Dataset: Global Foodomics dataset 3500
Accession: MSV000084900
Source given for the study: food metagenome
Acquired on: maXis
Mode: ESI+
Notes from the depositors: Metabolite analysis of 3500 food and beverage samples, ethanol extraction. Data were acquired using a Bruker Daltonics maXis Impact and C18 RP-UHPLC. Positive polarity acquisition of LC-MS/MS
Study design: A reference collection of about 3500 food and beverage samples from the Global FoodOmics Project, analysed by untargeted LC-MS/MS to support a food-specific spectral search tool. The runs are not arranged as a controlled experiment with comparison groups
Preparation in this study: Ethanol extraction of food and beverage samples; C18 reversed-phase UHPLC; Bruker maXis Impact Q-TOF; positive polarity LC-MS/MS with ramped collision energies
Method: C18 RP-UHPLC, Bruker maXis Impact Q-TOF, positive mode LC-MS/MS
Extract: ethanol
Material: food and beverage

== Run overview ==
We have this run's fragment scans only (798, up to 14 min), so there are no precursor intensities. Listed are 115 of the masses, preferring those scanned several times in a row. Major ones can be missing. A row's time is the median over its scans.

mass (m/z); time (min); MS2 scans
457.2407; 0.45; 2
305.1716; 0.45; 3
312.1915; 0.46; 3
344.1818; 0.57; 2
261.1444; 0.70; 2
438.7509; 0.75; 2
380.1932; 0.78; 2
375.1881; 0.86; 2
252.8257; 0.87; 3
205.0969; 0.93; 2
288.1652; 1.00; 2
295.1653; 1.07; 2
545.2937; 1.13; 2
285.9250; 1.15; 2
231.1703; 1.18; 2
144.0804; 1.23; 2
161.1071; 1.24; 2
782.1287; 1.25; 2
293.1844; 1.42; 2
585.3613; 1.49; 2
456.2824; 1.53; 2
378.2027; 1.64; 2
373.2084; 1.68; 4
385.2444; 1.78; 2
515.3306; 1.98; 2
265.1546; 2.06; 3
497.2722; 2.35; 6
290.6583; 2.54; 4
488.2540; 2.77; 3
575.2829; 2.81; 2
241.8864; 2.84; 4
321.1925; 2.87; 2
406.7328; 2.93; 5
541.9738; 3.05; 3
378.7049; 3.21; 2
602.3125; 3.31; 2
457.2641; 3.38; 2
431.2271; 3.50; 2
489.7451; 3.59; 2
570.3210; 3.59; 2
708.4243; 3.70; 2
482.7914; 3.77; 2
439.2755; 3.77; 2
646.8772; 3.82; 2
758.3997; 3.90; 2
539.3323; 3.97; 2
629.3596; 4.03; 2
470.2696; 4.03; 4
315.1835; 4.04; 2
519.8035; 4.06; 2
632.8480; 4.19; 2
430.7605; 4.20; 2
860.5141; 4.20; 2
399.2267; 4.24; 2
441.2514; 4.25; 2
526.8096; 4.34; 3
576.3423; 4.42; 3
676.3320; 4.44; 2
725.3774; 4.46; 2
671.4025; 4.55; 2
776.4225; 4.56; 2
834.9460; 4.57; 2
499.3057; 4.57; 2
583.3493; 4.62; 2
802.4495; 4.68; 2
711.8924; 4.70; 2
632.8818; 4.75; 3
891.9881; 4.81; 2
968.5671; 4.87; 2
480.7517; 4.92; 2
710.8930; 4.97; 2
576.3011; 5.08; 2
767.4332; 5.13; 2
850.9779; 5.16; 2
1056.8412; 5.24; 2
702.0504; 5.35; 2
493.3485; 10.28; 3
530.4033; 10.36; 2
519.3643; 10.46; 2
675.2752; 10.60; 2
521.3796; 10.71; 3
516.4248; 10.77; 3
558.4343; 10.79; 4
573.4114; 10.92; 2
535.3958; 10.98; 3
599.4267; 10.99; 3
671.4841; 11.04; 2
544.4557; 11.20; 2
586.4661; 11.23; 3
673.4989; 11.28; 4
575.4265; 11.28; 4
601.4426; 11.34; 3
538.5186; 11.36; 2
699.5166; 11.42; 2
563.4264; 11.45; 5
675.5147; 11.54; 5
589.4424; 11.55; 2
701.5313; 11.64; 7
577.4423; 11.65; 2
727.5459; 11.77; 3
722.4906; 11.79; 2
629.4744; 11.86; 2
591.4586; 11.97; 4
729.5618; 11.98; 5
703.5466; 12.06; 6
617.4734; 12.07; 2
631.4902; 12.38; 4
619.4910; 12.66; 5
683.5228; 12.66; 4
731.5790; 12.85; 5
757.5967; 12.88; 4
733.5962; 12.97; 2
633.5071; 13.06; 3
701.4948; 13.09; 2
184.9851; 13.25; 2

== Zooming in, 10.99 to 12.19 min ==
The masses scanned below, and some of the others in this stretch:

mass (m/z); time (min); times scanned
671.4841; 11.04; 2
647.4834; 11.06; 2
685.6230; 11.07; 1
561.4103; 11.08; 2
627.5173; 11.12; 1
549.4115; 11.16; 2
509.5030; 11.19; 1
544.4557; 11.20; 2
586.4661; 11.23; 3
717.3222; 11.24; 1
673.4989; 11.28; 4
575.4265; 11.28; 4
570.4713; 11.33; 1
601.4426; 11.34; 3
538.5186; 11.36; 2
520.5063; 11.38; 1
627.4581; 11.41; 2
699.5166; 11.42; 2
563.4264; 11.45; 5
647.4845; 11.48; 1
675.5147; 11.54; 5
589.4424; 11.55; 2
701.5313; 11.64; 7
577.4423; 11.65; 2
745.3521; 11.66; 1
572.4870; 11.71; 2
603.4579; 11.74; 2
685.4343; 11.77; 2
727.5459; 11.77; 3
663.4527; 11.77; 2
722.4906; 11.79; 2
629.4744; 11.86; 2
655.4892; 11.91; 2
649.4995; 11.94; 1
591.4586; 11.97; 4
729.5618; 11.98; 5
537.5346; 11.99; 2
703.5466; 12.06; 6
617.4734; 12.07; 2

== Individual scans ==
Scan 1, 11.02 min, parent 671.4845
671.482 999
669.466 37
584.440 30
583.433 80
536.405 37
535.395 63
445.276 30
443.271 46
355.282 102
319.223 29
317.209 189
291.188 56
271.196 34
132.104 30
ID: Likely formula C39H68O7 ([M+Na]+, ion C39H68NaO7+). A better scan would help confirm this. Estimated probability 0.75.
Possible structures for C39H68O7 [M+Na]+ (probability): Uvaricin, CCCCCCCCCCC(OC(C)=O)C1CCC(C2CCC(C(O)CCCCCCCCCCCCC3=CC(C)OC3=O)O2)O1: 0.19; CCCCCCCCCCCCC(OC(C)=O)C1CCC(C(CCCCCCCCCCCCC2=CC(C)OC2=O)OC(C)=O)O1: 0.05; CCCCCCCCCCC(OC(C)=O)C1CCC(C2CCC(C(O)CCCCCCCCCCCCC3C=C(C)OC3=O)O2)O1: 0.03; something else: 0.73
Peak assignments: 319.223 C18H32NaO3+; 671.482 C39H68NaO7+ (precursor)

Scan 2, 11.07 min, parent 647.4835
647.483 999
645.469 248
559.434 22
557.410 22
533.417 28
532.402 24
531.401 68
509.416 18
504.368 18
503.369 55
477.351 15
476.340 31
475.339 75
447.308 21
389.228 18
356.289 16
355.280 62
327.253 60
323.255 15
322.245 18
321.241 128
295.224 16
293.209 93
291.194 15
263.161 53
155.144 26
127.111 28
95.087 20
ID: Ion formula probably C37H68NaO7+. A better scan would help confirm this. Estimated probability 0.75.
Peak assignments: 127.111 C8H15O+; 155.144 C10H19O+; 263.161 C14H24NaO3+; 291.194 C18H27O3+; 327.253 C19H35O4+; 355.280 C19H40NaO4+; 389.228 C21H34NaO5+; 447.308 C25H44NaO5+; 475.339 C27H48NaO5+; 477.351 C27H50NaO5+; 503.369 C29H52NaO5+; 531.401 C31H56NaO5+; 647.483 C37H68NaO7+ (precursor)

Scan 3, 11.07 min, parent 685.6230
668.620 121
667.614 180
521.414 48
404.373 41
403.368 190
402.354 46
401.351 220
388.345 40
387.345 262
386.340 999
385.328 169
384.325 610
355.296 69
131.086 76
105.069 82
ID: Ion formula probably C44H81N2O3+. Estimated probability 0.59.
Possible structures for C44H80N2O3 [M+H]+ (probability): CCCCCCCCCCCCCCCCCC(=O)NCc1cccc(CNC(=O)CCCCCCCCCCC(O)CCCCCC)c1: 0.26; something else: 0.74
Peak assignments: 105.069 C8H9+; 384.325 C26H42NO+; 386.340 C26H44NO+; 401.351 C26H45N2O+; 403.368 C26H47N2O+; 667.614 C44H79N2O2+ loss of H2O; 668.620 C44H80N2O2+•

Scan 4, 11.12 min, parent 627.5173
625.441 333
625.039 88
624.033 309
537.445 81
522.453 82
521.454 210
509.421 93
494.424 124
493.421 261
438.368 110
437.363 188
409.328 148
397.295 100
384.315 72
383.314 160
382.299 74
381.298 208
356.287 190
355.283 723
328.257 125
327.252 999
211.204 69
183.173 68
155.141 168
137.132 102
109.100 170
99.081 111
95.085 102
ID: Ion formula probably C37H71O7+.
Peak assignments: 95.085 C7H11+; 99.081 C6H11O+; 109.100 C8H13+; 137.132 C10H17+; 183.173 C12H23O+; 211.204 C14H27O+; 327.252 C19H35O4+; 355.283 C21H39O4+; 381.298 C23H41O4+; 383.314 C23H43O4+; 397.295 C23H41O5+; 409.328 C25H45O4+; 437.363 C27H49O4+; 493.421 C31H57O4+; 509.421 C31H57O5+; 521.454 C33H61O4+

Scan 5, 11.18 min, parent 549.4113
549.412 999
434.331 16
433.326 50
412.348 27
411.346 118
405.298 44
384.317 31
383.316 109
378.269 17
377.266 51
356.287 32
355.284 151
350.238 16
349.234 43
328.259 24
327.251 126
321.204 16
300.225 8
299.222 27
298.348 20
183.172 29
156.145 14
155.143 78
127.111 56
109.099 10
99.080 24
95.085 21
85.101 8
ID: Ion formula probably C31H58NaO6+.
Peak assignments: 85.101 C6H13+; 95.085 C7H11+; 99.080 C6H11O+; 127.111 C8H15O+; 155.143 C10H19O+; 299.222 C17H31O4+; 321.204 C17H30NaO4+; 349.234 C19H34NaO4+; 355.284 C21H39O4+; 377.266 C21H38NaO4+; 383.316 C23H43O4+; 405.298 C23H42NaO4+; 411.346 C25H47O4+; 433.326 C25H46NaO4+; 549.412 C31H58NaO6+ (precursor)

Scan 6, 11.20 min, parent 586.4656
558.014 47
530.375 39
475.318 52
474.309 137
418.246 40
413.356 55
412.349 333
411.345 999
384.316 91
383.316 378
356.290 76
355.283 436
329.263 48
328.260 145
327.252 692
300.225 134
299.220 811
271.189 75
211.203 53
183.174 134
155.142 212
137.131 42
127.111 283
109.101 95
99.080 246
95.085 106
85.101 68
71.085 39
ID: Ion formula probably C33H64NO7+.
Peak assignments: 85.101 C6H13+; 95.085 C7H11+; 99.080 C6H11O+; 109.101 C8H13+; 127.111 C8H15O+; 137.131 C10H17+; 155.142 C10H19O+; 183.174 C12H23O+; 271.189 C15H27O4+; 299.220 C17H31O4+; 327.252 C19H35O4+; 355.283 C21H39O4+; 383.316 C23H43O4+; 411.345 C25H47O4+

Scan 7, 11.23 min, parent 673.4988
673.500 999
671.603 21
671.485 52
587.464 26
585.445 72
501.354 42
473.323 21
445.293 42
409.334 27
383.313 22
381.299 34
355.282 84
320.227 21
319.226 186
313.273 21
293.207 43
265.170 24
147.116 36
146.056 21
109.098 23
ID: Ion formula probably C39H70NaO7+.
Peak assignments: 147.116 C11H15+; 293.207 C16H30NaO3+; 313.273 C19H37O3+; 319.226 C20H31O3+; 445.293 C25H42NaO5+; 473.323 C27H46NaO5+; 501.354 C29H50NaO5+; 585.445 C35H62NaO5+ loss of C4H8O2; 673.500 C39H70NaO7+ (precursor)

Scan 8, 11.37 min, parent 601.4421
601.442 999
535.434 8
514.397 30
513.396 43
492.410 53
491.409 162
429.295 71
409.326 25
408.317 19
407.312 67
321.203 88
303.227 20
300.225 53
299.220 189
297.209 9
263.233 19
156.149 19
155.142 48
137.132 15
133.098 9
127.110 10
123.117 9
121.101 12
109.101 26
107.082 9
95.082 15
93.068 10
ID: Ion formula probably C35H62NaO6+.
Peak assignments: 109.101 C8H13+; 121.101 C9H13+; 123.117 C9H15+; 137.132 C10H17+; 155.142 C10H19O+; 263.233 C16H32NaO+; 303.227 C18H32NaO2+; 409.326 C23H46NaO4+; 429.295 C25H42NaO4+; 491.409 C31H55O4+; 513.396 C33H53O4+; 601.442 C35H62NaO6+ (precursor)

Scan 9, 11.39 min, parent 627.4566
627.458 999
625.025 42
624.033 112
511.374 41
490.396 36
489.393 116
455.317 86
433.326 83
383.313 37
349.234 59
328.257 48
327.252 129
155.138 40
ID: Likely formula C37H64O6 ([M+Na]+, ion C37H64NaO6+). Estimated probability 0.85. Class: Glycerolipids. A better scan would help confirm this.
Peak assignments: 433.326 C25H46NaO4+; 511.374 C31H52NaO4+; 627.458 C37H64NaO6+ (precursor)

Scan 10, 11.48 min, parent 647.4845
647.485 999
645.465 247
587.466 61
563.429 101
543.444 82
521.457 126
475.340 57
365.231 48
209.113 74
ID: Ion formula C37H68NaO7+; adduct and structure open. Estimated probability 0.91. Class: Glycerolipids. A better scan would help confirm this.
Peak assignments: 209.113 C10H18NaO3+; 475.340 C27H48NaO5+; 521.457 C33H61O4+; 647.485 C37H68NaO7+ (precursor)

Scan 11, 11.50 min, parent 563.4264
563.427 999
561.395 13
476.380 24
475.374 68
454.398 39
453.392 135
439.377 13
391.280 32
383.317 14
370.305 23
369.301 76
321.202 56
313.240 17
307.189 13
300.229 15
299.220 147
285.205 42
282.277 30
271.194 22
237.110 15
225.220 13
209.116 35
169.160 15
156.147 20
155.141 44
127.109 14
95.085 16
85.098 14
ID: Ion formula probably C32H60NaO6+.
Peak assignments: 95.085 C7H11+; 209.116 C12H17O3+; 225.220 C15H29O+; 285.205 C16H29O4+; 321.202 C17H30NaO4+; 369.301 C22H41O4+; 383.317 C23H43O4+; 391.280 C22H40NaO4+; 563.427 C32H60NaO6+ (precursor)

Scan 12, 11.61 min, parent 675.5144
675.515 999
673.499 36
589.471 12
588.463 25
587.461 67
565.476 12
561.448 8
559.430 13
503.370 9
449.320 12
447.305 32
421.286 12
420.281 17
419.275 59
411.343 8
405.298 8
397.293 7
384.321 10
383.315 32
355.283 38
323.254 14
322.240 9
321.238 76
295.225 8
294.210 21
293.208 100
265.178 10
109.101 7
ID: Ion formula probably C39H72NaO7+.
Peak assignments: 109.101 C8H13+; 293.208 C16H30NaO3+; 321.238 C18H34NaO3+; 323.254 C18H36NaO3+; 355.283 C21H39O4+; 419.275 C23H40NaO5+; 447.305 C25H44NaO5+; 449.320 C25H46NaO5+; 503.370 C29H52NaO5+; 559.430 C33H60NaO5+; 565.476 C33H66NaO5+; 675.515 C39H72NaO7+ (precursor)

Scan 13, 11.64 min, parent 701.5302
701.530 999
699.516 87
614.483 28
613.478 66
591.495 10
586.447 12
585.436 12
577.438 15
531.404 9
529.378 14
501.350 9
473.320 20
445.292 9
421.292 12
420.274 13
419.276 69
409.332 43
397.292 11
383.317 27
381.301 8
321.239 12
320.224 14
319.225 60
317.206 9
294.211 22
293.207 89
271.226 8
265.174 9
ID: Ion formula probably C41H74NaO7+.
Peak assignments: 271.226 C16H31O3+; 293.207 C16H30NaO3+; 317.206 C18H30NaO3+; 381.301 C23H41O4+; 383.317 C23H43O4+; 409.332 C25H45O4+; 445.292 C25H42NaO5+; 473.320 C27H46NaO5+; 501.350 C29H50NaO5+; 577.438 C33H62NaO6+; 701.530 C41H74NaO7+ (precursor)

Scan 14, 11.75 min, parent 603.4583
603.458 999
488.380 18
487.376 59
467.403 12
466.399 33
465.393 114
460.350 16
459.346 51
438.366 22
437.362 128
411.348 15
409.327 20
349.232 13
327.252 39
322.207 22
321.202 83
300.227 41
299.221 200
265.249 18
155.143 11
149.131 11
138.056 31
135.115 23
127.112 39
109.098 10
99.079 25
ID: Ion formula probably C35H64NaO6+.
Peak assignments: 99.079 C6H11O+; 127.112 C8H15O+; 135.115 C10H15+; 155.143 C10H19O+; 265.249 C16H34NaO+; 299.221 C17H31O4+; 321.202 C17H30NaO4+; 349.232 C19H34NaO4+; 411.348 C25H47O4+; 459.346 C27H48NaO4+; 487.376 C29H52NaO4+; 603.458 C35H64NaO6+ (precursor)

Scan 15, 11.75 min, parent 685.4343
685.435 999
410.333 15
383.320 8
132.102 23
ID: Ion formula probably C42H63NaO4P+. Another ion of the same compound would help confirm this.

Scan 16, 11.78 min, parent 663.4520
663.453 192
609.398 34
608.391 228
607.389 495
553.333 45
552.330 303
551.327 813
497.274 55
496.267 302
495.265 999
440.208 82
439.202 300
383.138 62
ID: Level 2: Tris(2,4-di-tert-butylphenyl)phosphate | C42H63O4P | [M+H]+ | CC(C)(C)c1ccc(OP(=O)(Oc2ccc(C(C)(C)C)cc2C(C)(C)C)Oc2ccc(C(C)(C)C)cc2C(C)(C)C)c(C(C)(C)C)c1.
Peak assignments: 383.138 C22H24O4P+; 439.202 C26H32O4P+; 495.265 C30H40O4P+; 551.327 C34H48O4P+; 607.389 C38H56O4P+ loss of C4H8; 663.453 C42H64O4P+ (precursor)

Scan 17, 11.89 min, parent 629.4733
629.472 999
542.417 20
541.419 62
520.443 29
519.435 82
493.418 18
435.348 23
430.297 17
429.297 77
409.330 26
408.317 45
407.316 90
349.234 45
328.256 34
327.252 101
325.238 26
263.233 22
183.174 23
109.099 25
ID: Ion formula probably C37H66NaO6+.
Peak assignments: 183.174 C12H23O+; 263.233 C16H32NaO+; 325.238 C19H33O4+; 407.316 C25H43O4+; 429.297 C25H42NaO4+; 435.348 C27H47O4+; 493.418 C29H58NaO4+; 519.435 C31H60NaO4+; 541.419 C33H58NaO4+ loss of C4H8O2; 629.472 C37H66NaO6+ (precursor)

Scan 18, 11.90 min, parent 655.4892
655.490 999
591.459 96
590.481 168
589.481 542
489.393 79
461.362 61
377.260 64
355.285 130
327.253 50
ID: Likely formula C39H68O6 ([M+Na]+, ion C39H68NaO6+). Estimated probability 0.76. Class: Glycerolipids. A better scan would help confirm this.
Peak assignments: 327.253 C19H35O4+; 355.285 C21H39O4+; 655.490 C39H68NaO6+ (precursor)

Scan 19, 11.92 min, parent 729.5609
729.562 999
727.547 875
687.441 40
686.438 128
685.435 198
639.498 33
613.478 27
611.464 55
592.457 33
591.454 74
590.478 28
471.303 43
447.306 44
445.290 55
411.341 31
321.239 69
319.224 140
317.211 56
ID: Ion formula probably C43H78NaO7+. A better scan would help confirm this.

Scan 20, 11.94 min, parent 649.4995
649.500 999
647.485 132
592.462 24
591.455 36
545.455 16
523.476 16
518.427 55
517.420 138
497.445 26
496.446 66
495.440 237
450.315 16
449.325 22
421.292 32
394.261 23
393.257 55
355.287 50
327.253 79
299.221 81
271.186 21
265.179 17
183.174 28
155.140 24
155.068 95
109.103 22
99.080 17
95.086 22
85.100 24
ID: Ion formula probably C37H70NaO7+.
Peak assignments: 85.100 C6H13+; 95.086 C7H11+; 99.080 C6H11O+; 155.068 C6H12NaO3+; 183.174 C12H23O+; 265.179 C16H25O3+; 271.186 C13H28NaO4+; 299.221 C17H31O4+; 327.253 C19H35O4+; 393.257 C21H38NaO5+; 421.292 C23H42NaO5+; 449.325 C25H46NaO5+; 517.420 C31H58NaO4+; 591.455 C34H64NaO6+ loss of C3H6O; 649.500 C37H70NaO7+ (precursor)

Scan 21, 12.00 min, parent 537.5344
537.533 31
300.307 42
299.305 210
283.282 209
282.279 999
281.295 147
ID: [M+H]+ of C34H68N2O2; a weak lead is N-[2-(hexadecanoylamino)ethyl]hexadecanamide, CCCCCCCCCCCCCCCC(=O)NCCNC(=O)CCCCCCCCCCCCCCC or something close to it. Estimated probability 0.68. Class: Fatty Acyls.
Peak assignments: 281.295 C18H37N2+; 282.279 C18H36NO+; 299.305 C18H39N2O+; 537.533 C34H69N2O2+ (precursor)

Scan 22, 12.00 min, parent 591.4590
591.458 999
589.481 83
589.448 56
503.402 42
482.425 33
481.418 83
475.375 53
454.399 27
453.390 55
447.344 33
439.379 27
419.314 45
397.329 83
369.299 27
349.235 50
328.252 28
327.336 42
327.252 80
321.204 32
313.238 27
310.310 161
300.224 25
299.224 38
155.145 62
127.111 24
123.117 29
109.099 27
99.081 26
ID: Ion formula C34H64NaO6+; adduct and structure open. Estimated probability 0.91.
Peak assignments: 123.117 C9H15+; 127.111 C8H15O+; 313.238 C18H33O4+; 327.252 C19H35O4+; 349.235 C19H34NaO4+; 369.299 C22H41O4+; 419.314 C24H44NaO4+; 439.379 C27H51O4+; 447.344 C26H48NaO4+; 475.375 C28H52NaO4+; 481.418 C28H58NaO4+; 503.402 C30H56NaO4+ loss of C4H8O2; 591.458 C34H64NaO6+ (precursor)

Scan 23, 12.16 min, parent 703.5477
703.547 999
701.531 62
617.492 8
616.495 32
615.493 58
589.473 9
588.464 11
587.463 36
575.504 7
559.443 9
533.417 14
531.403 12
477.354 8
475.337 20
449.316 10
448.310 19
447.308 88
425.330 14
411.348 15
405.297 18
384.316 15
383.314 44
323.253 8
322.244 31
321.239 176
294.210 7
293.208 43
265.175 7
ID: Ion formula probably C41H76NaO7+.
Peak assignments: 265.175 C14H26NaO3+; 293.208 C16H30NaO3+; 323.253 C18H36NaO3+; 411.348 C25H47O4+; 447.308 C25H44NaO5+; 475.337 C27H48NaO5+; 531.403 C31H56NaO5+; 587.463 C35H64NaO5+; 703.547 C41H76NaO7+ (precursor)

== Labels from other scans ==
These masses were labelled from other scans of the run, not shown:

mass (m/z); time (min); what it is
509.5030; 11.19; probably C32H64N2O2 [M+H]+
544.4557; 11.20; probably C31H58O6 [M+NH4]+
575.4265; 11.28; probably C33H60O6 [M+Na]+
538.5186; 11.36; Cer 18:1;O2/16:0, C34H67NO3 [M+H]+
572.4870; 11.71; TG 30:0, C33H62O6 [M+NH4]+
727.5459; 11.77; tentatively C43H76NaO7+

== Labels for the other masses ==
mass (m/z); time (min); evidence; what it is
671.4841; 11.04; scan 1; probably C39H68O7 [M+Na]+
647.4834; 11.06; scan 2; tentatively C37H68NaO7+
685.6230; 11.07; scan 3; tentatively C44H81N2O3+
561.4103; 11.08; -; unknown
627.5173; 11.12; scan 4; tentatively C37H71O7+
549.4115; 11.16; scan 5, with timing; probably [M+Na]+ of the molecule that gives 544.4557 (C31H58O6)
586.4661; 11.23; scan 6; tentatively C33H64NO7+
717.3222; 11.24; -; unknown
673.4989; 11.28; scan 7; tentatively C39H70NaO7+
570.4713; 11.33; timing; probably [M+NH4]+ of the molecule that gives 575.4265 (C33H60O6)
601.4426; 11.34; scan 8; tentatively C35H62NaO6+
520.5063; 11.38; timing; probably [M+H-H2O]+ of the molecule that gives 538.5186 (Cer 18:1;O2/16:0)
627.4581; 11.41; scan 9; probably C37H64O6 [M+Na]+
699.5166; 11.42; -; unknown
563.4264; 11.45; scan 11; tentatively C32H60NaO6+
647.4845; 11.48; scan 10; probably C37H68NaO7+
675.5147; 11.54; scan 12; tentatively C39H72NaO7+
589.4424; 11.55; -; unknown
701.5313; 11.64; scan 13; tentatively C41H74NaO7+
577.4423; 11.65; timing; probably [M+Na]+ of the molecule that gives 572.4870 (TG 30:0)
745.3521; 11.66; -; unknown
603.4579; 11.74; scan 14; tentatively C35H64NaO6+
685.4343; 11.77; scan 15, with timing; probably [M+Na]+ of the molecule that gives 663.4527 (putatively Tris(2,4-di-tert-butylphenyl)phosphate), usually a lab contaminant
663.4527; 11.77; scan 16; putatively Tris(2,4-di-tert-butylphenyl)phosphate, C42H63O4P [M+H]+, usually a lab contaminant
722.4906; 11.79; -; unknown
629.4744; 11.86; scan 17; tentatively C37H66NaO6+
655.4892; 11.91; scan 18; probably C39H68O6 [M+Na]+
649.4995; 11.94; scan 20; tentatively C37H70NaO7+
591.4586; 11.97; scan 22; C34H64NaO6+
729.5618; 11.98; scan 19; tentatively C43H78NaO7+
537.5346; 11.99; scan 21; tentatively N-[2-(hexadecanoylamino)ethyl]hexadecanamide or an isomer, C34H68N2O2 [M+H]+, usually a lab contaminant
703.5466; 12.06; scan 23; tentatively C41H76NaO7+
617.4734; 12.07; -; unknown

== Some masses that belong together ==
- At 11.20 min, 2 masses probably come from one molecule, C31H58O6: 544.4557 [M+NH4]+ and 549.4115 [M+Na]+.
- At 11.28 min, 2 masses probably come from one molecule, C33H60O6: 575.4265 [M+Na]+ and 570.4713 [M+NH4]+.
- At 11.36 min, 2 masses probably come from one molecule, Cer 18:1;O2/16:0 (C34H67NO3): 538.5186 [M+H]+ and 520.5063 [M+H-H2O]+.
- At 11.71 min, 2 masses probably come from one molecule, TG 30:0 (C33H62O6): 572.4870 [M+NH4]+ and 577.4423 [M+Na]+.
- At 11.77 min, 2 masses probably come from one molecule, putatively Tris(2,4-di-tert-butylphenyl)phosphate (C42H63O4P), usually a lab contaminant: 663.4527 [M+H]+ and 685.4343 [M+Na]+.